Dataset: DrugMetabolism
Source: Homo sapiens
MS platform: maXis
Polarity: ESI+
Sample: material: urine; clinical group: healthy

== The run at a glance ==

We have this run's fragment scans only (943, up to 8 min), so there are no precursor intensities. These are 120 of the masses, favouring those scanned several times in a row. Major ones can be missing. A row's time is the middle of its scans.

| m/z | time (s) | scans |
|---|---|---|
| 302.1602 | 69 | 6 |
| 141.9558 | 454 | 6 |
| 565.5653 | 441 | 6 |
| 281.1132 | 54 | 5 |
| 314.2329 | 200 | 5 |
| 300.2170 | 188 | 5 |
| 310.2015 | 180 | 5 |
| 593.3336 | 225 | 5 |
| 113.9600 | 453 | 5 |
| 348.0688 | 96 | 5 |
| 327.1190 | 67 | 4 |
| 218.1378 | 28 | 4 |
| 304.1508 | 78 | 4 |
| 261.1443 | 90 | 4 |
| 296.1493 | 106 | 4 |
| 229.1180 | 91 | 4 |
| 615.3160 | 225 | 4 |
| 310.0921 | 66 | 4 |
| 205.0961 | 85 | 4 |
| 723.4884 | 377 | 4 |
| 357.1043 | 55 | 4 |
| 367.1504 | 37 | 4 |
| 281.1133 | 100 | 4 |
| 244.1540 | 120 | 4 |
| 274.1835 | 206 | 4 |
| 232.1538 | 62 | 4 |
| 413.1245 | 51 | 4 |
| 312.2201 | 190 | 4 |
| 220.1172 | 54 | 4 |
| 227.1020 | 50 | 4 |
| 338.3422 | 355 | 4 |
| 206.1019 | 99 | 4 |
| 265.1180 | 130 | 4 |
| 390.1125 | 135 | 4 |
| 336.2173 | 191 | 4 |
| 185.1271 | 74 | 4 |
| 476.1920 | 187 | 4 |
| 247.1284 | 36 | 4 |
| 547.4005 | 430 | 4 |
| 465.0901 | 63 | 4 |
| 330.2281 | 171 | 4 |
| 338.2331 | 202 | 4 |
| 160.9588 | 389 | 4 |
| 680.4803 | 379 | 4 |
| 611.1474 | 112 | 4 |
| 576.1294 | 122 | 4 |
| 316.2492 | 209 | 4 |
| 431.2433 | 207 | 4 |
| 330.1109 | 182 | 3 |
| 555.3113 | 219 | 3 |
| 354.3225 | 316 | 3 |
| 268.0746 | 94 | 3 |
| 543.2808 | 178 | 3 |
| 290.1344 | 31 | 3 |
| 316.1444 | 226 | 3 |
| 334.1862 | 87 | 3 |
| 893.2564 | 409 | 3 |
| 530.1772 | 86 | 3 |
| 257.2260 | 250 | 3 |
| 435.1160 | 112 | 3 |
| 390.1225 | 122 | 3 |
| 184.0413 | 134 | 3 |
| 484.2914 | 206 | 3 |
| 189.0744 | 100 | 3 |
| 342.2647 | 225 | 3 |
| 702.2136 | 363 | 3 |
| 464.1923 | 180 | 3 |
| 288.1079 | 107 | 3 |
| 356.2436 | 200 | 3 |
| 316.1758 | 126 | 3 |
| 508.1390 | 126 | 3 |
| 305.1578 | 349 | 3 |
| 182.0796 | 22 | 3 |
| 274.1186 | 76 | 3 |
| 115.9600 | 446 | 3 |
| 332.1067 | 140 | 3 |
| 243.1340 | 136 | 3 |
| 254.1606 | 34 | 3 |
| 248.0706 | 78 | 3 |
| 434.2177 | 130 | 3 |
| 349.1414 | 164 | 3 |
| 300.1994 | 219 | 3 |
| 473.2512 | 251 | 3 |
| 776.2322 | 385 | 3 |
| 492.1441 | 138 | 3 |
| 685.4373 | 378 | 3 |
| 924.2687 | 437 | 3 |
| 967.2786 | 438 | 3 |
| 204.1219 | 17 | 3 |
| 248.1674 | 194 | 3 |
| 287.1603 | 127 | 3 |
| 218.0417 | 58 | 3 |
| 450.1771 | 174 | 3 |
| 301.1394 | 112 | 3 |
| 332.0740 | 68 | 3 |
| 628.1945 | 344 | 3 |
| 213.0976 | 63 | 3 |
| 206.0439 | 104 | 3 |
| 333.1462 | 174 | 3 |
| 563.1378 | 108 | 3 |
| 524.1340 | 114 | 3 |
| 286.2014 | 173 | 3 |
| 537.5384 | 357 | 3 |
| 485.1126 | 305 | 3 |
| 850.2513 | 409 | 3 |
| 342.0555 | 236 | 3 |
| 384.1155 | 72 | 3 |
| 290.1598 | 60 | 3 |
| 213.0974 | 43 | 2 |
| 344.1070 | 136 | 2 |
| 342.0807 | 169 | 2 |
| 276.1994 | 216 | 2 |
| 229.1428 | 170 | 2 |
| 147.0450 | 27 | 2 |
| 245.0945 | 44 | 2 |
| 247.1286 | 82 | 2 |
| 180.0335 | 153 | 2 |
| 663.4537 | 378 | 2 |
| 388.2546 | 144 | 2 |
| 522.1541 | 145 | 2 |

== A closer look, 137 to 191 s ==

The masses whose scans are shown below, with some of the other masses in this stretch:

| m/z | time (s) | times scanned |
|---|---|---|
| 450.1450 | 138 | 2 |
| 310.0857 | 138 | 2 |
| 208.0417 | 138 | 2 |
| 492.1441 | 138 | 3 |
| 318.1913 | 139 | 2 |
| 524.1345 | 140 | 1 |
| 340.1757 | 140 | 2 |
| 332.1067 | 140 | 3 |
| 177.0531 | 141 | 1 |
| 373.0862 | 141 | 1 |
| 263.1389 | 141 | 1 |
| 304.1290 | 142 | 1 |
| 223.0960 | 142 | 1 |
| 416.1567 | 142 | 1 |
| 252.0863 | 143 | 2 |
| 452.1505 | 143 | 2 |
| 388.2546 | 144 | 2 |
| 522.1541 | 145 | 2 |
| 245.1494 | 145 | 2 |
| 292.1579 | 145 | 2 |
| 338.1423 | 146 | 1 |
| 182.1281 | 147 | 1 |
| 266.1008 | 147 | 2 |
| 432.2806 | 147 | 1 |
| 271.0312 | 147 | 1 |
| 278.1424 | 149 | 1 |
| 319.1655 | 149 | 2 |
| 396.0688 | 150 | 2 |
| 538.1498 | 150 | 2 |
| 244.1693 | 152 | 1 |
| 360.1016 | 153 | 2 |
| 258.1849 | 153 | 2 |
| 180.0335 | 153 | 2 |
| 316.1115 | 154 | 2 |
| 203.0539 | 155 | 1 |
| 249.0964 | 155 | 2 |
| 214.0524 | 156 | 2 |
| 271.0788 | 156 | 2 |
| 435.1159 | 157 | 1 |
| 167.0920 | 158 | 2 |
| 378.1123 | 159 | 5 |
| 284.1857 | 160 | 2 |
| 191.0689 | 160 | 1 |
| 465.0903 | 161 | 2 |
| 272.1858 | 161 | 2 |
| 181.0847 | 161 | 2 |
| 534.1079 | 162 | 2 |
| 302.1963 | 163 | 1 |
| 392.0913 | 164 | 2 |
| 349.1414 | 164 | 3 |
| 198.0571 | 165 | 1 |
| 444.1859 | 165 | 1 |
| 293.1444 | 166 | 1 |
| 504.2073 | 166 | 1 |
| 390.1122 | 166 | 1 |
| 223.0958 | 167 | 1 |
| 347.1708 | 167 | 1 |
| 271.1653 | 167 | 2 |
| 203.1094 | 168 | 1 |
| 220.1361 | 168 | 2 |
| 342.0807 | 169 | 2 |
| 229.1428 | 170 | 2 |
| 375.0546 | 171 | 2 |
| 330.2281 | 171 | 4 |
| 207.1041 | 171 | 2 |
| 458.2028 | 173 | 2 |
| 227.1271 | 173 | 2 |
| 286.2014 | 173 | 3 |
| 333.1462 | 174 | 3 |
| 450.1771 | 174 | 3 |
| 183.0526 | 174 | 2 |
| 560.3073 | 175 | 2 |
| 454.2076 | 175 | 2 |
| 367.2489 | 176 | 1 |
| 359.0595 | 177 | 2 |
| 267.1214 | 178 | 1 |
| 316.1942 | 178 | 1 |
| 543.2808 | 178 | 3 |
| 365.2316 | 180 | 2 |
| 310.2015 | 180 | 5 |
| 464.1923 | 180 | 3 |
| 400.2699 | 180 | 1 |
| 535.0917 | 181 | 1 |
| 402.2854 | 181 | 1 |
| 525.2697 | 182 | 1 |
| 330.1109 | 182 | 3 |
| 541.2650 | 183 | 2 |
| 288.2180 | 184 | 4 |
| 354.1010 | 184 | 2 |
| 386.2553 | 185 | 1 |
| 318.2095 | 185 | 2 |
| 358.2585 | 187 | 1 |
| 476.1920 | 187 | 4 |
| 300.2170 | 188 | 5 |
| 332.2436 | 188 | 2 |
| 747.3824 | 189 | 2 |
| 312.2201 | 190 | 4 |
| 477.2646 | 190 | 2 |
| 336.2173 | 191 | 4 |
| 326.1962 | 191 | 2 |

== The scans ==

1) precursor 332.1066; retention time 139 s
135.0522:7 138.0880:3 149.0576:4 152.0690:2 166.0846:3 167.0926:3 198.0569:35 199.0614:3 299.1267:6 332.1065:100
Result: Ion C16H18N3O3S+, likely [M+H]+ of C16H17N3O3S; structure open. Confidence 0.98. Class: Benzimidazoles.
Candidates for C16H17N3O3S [M+H]+, with the chance of each:
- 0.15 COc1c(CO)cnc(CSc2nc3ccc(O)cc3[nH]2)c1C (in silico)
- 0.08 COc1c(C)cnc(CSc2nc3ccc(O)cc3[nH]2)c1OC
- 0.77 not listed
Peaks:
- 332.1065: C16H18N3O3S+ (precursor)
- 299.1267: C16H17N3O3+•
- 198.0569: C9H12NO2S+
- 149.0576: C7H7N3O+•

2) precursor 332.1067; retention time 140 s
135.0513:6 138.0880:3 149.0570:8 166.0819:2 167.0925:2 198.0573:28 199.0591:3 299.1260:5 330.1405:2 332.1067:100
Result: Ion C16H18N3O3S+, likely [M+H]+ of C16H17N3O3S; structure open. Confidence 0.96. Class: Benzimidazoles.
Candidates for C16H17N3O3S [M+H]+, with the chance of each:
- 0.15 COc1c(CO)cnc(CSc2nc3ccc(O)cc3[nH]2)c1C (in silico)
- 0.08 COc1c(C)cnc(CSc2nc3ccc(O)cc3[nH]2)c1OC
- 0.77 not listed
Peaks:
- 332.1067: C16H18N3O3S+ (precursor)
- 299.1260: C16H17N3O3+•
- 198.0573: C9H12NO2S+
- 149.0570: C7H7N3O+•

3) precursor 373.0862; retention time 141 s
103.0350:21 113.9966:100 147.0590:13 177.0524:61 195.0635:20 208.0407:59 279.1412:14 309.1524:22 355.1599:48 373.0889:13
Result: Best ion formula, uncertain: C18H17N2O5S+. Another ion of the same compound would help confirm this.

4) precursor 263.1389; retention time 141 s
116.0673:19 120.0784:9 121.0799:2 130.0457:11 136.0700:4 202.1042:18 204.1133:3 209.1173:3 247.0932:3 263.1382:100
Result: Best ion formula, uncertain: C14H19N2O3+.

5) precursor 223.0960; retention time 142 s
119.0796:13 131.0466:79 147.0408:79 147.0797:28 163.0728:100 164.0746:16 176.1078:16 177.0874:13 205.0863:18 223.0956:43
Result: The ion is C12H15O4+. A better scan would help confirm this. Much of the strong signal is not assigned to this ion.

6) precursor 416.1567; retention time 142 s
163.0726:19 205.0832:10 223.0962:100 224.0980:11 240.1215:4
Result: No formula scored well. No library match.

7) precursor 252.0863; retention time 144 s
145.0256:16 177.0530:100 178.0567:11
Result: The ion is C12H14NO5+. Confidence 0.99.
Peaks:
- 177.0530: C10H9O3+ (C2H5NO2 lost)

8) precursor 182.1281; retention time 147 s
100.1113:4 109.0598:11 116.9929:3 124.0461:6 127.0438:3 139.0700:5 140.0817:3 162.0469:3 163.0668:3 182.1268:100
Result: Mass differences fit C3H6 to 140.0817. Fragments with one fitting formula: 100.1113 C6H14N+. No formula scored well. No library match.

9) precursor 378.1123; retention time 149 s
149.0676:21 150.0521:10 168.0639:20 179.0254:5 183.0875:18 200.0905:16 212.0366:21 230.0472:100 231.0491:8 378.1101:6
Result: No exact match. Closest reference: 5-hydroxyomeprazole, COc1ccc2[nH]c(S(=O)Cc3ncc(CO)c(OC)c3C)nc2c1 ([M+H]+ 362.1169), shifted by +15.9949 (+O). Ion C17H20N3O5S+, neutral C17H19N3O5S. Reads as an extra oxygen (hydroxylated or oxidized form).
Peaks:
- 378.1101: C17H20N3O5S+ (precursor)
- 230.0472: C9H12NO4S+
- 212.0366: C9H10NO3S+
- 200.0905: C9H14NO4+
- 183.0875: C9H13NO3+•
- 168.0639: C8H10NO3+

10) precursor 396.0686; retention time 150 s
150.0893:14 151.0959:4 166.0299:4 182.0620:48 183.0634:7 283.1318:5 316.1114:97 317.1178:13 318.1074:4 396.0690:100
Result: Ion C16H18N3O5S2+, likely [M+H]+ of C16H17N3O5S2; structure open. Confidence 0.95.
Candidates for C16H17N3O5S2 [M+H]+, with the chance of each:
- 0.22 COc1c(C)cnc(CSc2nc3ccc(OS(=O)(=O)O)cc3[nH]2)c1C (in silico)
- 0.78 not listed
Peaks:
- 396.0690: C16H18N3O5S2+ (precursor)
- 318.1074: C15H16N3O5+ (CH2S2 lost)
- 316.1114: C16H18N3O2S+ (SO3 lost)
- 182.0620: C9H12NOS+

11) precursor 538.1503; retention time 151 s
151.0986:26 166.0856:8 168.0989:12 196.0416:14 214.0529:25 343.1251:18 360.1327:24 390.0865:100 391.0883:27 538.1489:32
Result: [M+H]+ of C23H27N3O10S; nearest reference OC(=O)C1OC(OCc2cnc(CS(=O)c3nc4cc(OC)ccc4[nH]3)c(C)c2OC)C(O)C(O)C1O, or a close isomer.
Peaks:
- 538.1489: C23H28N3O10S+ (precursor)
- 390.0865: C18H18N2O6S+•
- 343.1251: C22H19N2S+
- 214.0529: C9H12NO3S+
- 196.0416: C9H10NO2S+
- 166.0856: C9H12NO2+
- 151.0986: C9H13NO+•

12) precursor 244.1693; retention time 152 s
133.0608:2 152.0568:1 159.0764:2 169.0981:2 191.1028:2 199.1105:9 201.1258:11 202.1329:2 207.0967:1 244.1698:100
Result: The ion is C16H22NO+. Confidence 1.00.
Peaks:
- 244.1698: C16H22NO+ (precursor)
- 201.1258: C14H17O+ (C2H5N lost)
- 199.1105: C14H15O+ (C2H7N lost)

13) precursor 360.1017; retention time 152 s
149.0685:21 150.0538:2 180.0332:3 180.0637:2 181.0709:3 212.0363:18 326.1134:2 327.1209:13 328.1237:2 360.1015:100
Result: Putatively Omeprazole sulfide 5-carboxylic acid (C17H17N3O4S, [M+H]+): COc1ccc2[nH]c(SCc3ncc(C(=O)O)c(OC)c3C)nc2c1.
Peaks:
- 360.1015: C17H18N3O4S+ (precursor)
- 327.1209: C17H17N3O4+•
- 326.1134: C17H16N3O4+ (H2S lost)
- 212.0363: C9H10NO3S+ (piece *SCc1ncc(C(=O)O)c(OC)c1C)
- 150.0538: C8H8NO2+

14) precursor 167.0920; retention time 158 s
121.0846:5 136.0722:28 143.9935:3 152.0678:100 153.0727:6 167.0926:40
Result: Candidate ion formulas, none certain: C6H15O5+, score 0.62. If right, neutral C6H14O5, [M+H]+. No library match.

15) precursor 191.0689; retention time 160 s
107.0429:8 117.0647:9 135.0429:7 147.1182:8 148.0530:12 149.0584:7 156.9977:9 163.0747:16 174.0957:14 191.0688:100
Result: Best ion formula, uncertain: C11H11O3+. This spectrum alone may not be enough to confirm it.

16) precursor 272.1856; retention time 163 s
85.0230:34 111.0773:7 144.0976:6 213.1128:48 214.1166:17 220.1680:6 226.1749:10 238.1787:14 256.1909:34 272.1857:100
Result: Best ion formula, uncertain: C14H26NO4+.

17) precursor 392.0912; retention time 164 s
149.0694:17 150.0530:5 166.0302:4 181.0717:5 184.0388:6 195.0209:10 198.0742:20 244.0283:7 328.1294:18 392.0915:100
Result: Ion C17H18N3O6S+, likely [M+H]+ of C17H17N3O6S; structure open. Confidence 0.91. Class: Benzimidazoles.
Candidates for C17H17N3O6S [M+H]+, with the chance of each:
- 0.17 COc1ccc2nc(S(=O)(=O)Cc3ncc(C(=O)O)c(OC)c3C)[nH]c2c1 (in silico)
- 0.83 not listed
Peaks:
- 392.0915: C17H18N3O6S+ (precursor)
- 328.1294: C17H18N3O4+ (O2S lost)
- 244.0283: C12H8N2O2S+•
- 198.0742: C9H12NO4+
- 195.0209: C8H7N2O2S+
- 181.0717: C9H11NO3+•
- 149.0694: C8H9N2O+

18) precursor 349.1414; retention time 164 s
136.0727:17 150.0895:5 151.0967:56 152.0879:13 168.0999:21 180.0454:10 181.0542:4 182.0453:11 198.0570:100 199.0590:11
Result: Best ion formula, uncertain: C20H22NaO4+. Another ion of the same compound would help confirm this. Much of the strong signal is not assigned to this ion.

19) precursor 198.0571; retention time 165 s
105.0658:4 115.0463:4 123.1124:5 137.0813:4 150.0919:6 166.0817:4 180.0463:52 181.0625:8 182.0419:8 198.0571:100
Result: Ion C9H12NO2S+, likely [M+H]+ of C9H11NO2S; structure open. A better scan would help confirm this. Confidence 0.76.
Peaks:
- 198.0571: C9H12NO2S+ (precursor)
- 180.0463: C9H10NOS+ (H2O lost)

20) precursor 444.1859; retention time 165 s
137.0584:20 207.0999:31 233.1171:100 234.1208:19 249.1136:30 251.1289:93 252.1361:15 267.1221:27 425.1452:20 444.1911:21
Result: The ion is C20H30NO10+. Confidence 0.97.
Peaks:
- 267.1221: C14H19O5+
- 252.1361: C17H18NO+
- 251.1289: C17H17NO+•
- 249.1136: C17H15NO+•
- 233.1171: C14H17O3+
- 207.0999: C12H15O3+
- 137.0584: C8H9O2+

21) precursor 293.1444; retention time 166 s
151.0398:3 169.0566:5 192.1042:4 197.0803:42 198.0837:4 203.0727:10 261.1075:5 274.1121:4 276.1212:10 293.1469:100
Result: Candidate ion formulas, none certain: C10H21N4O6+, score 0.08. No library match.

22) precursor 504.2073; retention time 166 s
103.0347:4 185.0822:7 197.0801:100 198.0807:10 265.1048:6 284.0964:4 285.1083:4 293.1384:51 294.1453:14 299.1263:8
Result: Ion C22H34NO12+, likely [M+NH4]+ of C22H30O12; structure open. Confidence 0.94.
Peaks:
- 294.1453: C16H22O5+•
- 293.1384: C16H21O5+
- 284.0964: C9H18NO9+
- 265.1048: C14H17O5+
- 197.0801: C10H13O4+

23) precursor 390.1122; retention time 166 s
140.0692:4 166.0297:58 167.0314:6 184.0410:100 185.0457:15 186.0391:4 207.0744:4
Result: [M+H]+ of C18H19N3O5S. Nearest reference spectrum cefprozil, CC=CC1=C(C(=O)O)N2C(=O)C(NC(=O)C(N)c3ccc(O)cc3)C2SC1; the fit is partial, so an isomer is as likely.
Peaks:
- 184.0410: C8H10NO2S+
- 140.0692: C7H10NO2+

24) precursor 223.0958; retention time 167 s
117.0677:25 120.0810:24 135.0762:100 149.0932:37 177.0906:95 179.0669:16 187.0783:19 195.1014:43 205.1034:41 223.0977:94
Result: Mass differences fit CO to 195.1014, CH2O2 to 177.0906. Fragments with one fitting formula: 120.0810 C8H10N+. No formula scored well. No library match.

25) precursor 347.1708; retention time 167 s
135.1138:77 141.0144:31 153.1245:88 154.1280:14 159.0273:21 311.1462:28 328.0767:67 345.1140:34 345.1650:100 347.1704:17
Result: Best ion formula, uncertain: C16H27O8+. Much of the strong signal is not assigned to this ion.

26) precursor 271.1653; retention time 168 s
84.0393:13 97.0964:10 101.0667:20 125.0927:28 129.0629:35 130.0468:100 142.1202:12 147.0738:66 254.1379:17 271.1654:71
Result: The ion is C13H23N2O4+. A better scan would help confirm this. Much of the strong signal is not assigned to this ion.

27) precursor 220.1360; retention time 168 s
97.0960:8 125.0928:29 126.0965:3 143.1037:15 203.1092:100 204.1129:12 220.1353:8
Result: Best ion formula, uncertain: C10H22NO2S+. Another ion of the same compound would help confirm this. Confidence 0.63.
Peaks:
- 220.1353: C10H22NO2S+ (precursor)
- 203.1092: C10H19O2S+ (NH3 lost)

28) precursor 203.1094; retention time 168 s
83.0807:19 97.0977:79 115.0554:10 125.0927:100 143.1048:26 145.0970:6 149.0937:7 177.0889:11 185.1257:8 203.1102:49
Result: Best ion formula, uncertain: C10H19O2S+. This spectrum alone may not be enough to confirm it. Much of the strong signal is not assigned to this ion.

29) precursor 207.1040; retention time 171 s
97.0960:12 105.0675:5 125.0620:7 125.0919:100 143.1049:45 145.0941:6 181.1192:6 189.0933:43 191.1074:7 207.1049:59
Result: Best ion formula, uncertain: C9H19O3S+. A better scan would help confirm this. Much of the strong signal is not assigned to this ion.

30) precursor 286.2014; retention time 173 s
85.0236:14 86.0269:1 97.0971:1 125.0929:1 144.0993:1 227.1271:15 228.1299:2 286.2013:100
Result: C15H27NO4, seen as [M+H]+: CAR 8:1.
Peaks:
- 286.2013: C15H28NO4+ (precursor)
- 227.1271: C12H19O4+ (C3H9N lost)

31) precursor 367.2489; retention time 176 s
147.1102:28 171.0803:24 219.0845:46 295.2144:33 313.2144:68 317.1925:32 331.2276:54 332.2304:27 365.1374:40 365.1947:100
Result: Best ion formula, uncertain: C21H35O5+. A better scan would help confirm this. Much of the strong signal is not assigned to this ion.

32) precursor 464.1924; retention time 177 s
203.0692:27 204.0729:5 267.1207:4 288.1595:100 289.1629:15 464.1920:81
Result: Ion C23H30NO9+, likely [M+H]+ of C23H29NO9; structure open. Confidence 0.96. Class: Organooxygen compounds.
Candidates for C23H29NO9 [M+H]+, with the chance of each:
- 0.20 COc1cc(C=CC=CC(=O)N2CCCCC2)ccc1OC1OC(C(=O)O)C(O)C(O)C1O (in silico)
- 0.80 not listed
Peaks:
- 464.1920: C23H30NO9+ (precursor)
- 288.1595: C17H22NO3+
- 203.0692: C12H11O3+

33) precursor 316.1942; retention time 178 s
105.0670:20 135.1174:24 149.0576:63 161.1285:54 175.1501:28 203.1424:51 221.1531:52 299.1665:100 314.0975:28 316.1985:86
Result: Mass differences fit NH3 to 299.1665. No formula scored well. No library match.

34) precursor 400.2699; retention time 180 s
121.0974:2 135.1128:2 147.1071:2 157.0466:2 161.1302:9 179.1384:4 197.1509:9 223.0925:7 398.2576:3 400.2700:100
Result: No formula scored well. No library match.

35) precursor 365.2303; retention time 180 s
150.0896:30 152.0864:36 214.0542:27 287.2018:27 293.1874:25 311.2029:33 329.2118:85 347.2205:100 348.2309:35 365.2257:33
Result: The ion is C21H33O5+. A better scan would help confirm this.

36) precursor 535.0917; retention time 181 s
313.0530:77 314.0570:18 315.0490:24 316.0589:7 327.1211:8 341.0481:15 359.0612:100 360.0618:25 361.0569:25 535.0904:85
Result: Best ion formula, uncertain: C24H21ClFN2O9+. Confidence 0.69.

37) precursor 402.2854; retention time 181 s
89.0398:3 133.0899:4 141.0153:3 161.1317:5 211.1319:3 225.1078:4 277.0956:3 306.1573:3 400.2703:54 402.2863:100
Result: Fragments with one fitting formula: 161.1317 C12H17+. Candidate ion formulas, none certain: C21H40NO6+, score 0.40. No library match.

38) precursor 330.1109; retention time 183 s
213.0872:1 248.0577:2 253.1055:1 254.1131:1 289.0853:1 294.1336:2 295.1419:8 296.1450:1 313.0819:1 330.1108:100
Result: Best ion formula, uncertain: C16H17ClN5O+. Confidence 0.63.
Peaks:
- 330.1108: C16H17ClN5O+ (precursor)
- 295.1419: C16H17N5O+•
- 294.1336: C16H16N5O+ (HCl lost)
- 289.0853: C14H14ClN4O+ (C2H3N lost)
- 248.0577: C12H11ClN3O+ (C4H6N2 lost)

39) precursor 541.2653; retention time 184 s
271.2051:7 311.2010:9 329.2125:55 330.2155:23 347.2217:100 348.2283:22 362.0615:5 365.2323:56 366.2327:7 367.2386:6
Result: Tentatively CC12CCC(OC3OC(C(=O)O)C(O)C(O)C3O)CC1CCC1C2C(=O)CC2(C)C1CCC2(O)C(=O)CO or a related isomer (C27H40O11, [M+H]+). Confidence 0.50. Class: Steroids and steroid derivatives.
Candidates for C27H40O11 [M+H]+, with the chance of each:
- 0.39 CC12CCC(OC3OC(C(=O)O)C(O)C(O)C3O)CC1CCC1C2C(=O)CC2(C)C1CCC2(O)C(=O)CO
- 0.25 CC12CCC(O)CC1CCC1C2C(=O)CC2(C)C1CCC2(O)C(=O)COC1OC(C(=O)O)C(O)C(O)C1O
- 0.36 not listed
Peaks:
- 365.2323: C21H33O5+
- 348.2283: C21H32O4+•
- 347.2217: C21H31O4+
- 311.2010: C21H27O2+
- 271.2051: C19H27O+

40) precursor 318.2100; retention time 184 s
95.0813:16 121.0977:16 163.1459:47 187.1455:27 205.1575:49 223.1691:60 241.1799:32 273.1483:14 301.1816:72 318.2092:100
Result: Mass differences fit NH3 to 301.1816. Candidate ion formulas, none certain: C16H32NO3S+, score 0.35. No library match.

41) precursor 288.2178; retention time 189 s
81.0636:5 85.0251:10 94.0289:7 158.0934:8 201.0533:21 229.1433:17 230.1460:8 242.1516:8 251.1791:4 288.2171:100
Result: The ion is C15H30NO4+. A better scan would help confirm this.

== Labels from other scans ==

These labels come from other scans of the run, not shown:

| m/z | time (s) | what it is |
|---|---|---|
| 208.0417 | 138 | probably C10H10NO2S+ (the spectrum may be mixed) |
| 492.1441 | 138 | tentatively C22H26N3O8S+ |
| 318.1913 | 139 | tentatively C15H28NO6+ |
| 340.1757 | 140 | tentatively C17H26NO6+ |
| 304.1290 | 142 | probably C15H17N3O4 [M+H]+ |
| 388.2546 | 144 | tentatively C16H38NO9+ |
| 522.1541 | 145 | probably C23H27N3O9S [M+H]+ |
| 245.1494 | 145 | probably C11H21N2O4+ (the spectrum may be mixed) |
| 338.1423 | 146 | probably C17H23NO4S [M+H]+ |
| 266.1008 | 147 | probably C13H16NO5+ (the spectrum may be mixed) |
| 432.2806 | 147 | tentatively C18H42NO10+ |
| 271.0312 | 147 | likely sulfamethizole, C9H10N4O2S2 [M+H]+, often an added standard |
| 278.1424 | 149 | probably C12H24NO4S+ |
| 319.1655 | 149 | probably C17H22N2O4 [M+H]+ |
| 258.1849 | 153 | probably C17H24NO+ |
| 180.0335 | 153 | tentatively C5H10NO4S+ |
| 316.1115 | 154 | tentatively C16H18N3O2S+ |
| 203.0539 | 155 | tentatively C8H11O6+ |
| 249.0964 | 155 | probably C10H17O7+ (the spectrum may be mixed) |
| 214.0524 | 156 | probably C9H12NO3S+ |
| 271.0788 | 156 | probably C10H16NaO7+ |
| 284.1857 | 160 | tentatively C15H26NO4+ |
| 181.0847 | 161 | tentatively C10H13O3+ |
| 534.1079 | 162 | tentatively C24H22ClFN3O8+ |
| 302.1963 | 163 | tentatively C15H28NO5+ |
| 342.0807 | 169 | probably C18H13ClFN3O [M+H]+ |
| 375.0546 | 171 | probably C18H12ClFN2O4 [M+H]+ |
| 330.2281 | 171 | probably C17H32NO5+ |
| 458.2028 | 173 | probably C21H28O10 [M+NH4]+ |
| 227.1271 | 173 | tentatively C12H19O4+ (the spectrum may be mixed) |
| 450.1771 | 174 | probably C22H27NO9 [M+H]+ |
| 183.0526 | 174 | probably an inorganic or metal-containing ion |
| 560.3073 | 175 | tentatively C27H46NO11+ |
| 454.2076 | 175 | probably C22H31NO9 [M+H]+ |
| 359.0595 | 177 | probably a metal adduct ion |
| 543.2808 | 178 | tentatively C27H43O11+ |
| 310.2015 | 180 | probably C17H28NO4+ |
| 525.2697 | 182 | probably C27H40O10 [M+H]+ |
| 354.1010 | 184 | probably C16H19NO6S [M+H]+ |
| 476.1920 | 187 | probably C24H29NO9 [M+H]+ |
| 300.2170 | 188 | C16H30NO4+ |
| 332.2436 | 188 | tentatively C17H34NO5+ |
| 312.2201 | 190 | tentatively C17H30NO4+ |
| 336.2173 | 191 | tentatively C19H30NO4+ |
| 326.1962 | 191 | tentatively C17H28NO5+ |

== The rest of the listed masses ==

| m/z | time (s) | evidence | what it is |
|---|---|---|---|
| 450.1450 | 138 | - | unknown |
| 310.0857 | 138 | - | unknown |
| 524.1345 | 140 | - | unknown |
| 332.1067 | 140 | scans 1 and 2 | probably C16H17N3O3S [M+H]+ |
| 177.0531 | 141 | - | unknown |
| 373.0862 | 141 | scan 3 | tentatively C18H17N2O5S+ |
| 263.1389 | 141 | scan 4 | tentatively C14H19N2O3+ |
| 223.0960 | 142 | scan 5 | probably C12H15O4+ (the spectrum may be mixed) |
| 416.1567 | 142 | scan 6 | unknown |
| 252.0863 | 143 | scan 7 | C12H14NO5+ |
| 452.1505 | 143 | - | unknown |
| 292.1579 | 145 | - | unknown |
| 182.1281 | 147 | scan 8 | unknown |
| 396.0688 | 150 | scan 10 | probably C16H17N3O5S2 [M+H]+ |
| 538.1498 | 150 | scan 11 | tentatively COc1ccc2[nH]c(S(=O)Cc3ncc(COC4OC(C(=O)O)C(O)C(O)C4O)c(OC)c3C)nc2c1 or an isomer, C23H27N3O10S [M+H]+ |
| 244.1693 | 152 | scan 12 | C16H22NO+ |
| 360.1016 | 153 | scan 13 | putatively Omeprazole sulfide 5-carboxylic acid, C17H17N3O4S [M+H]+ |
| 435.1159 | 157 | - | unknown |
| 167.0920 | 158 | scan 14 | unknown |
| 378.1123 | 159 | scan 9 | probably C17H19N3O5S [M+H]+ |
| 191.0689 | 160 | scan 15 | tentatively C11H11O3+ |
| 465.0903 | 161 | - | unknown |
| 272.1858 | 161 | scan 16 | tentatively C14H26NO4+ |
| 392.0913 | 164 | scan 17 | probably C17H17N3O6S [M+H]+ |
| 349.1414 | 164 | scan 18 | tentatively C20H22NaO4+ (the spectrum may be mixed) |
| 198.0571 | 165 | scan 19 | probably C9H11NO2S [M+H]+ |
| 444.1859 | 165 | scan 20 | C20H30NO10+ |
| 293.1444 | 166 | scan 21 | unknown |
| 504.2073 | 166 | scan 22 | probably C22H30O12 [M+NH4]+ |
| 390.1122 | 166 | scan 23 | tentatively cefprozil or an isomer, C18H19N3O5S [M+H]+ |
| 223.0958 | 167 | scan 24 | unknown |
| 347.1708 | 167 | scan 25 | tentatively C16H27O8+ (the spectrum may be mixed) |
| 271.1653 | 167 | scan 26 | probably C13H23N2O4+ (the spectrum may be mixed) |
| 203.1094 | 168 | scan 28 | tentatively C10H19O2S+ (the spectrum may be mixed) |
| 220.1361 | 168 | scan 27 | tentatively C10H22NO2S+ |
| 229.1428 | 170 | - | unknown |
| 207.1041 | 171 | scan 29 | tentatively C9H19O3S+ (the spectrum may be mixed) |
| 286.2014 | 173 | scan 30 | putatively CAR 8:1, C15H27NO4 [M+H]+ |
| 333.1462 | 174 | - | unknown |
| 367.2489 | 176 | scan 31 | tentatively C21H35O5+ (the spectrum may be mixed) |
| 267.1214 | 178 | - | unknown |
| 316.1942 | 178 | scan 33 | unknown |
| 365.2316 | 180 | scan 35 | probably C21H33O5+ |
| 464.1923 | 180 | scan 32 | probably C23H29NO9 [M+H]+ |
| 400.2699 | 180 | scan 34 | unknown |
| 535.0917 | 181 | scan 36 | tentatively C24H21ClFN2O9+ |
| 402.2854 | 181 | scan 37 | unknown |
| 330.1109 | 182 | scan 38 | tentatively C16H17ClN5O+ |
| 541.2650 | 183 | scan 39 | tentatively CC12CCC(OC3OC(C(=O)O)C(O)C(O)C3O)CC1CCC1C2C(=O)CC2(C)C1CCC2(O)C(=O)CO or an isomer, C27H40O11 [M+H]+ |
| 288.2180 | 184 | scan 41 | probably C15H30NO4+ |
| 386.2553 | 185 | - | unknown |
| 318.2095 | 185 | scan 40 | unknown |
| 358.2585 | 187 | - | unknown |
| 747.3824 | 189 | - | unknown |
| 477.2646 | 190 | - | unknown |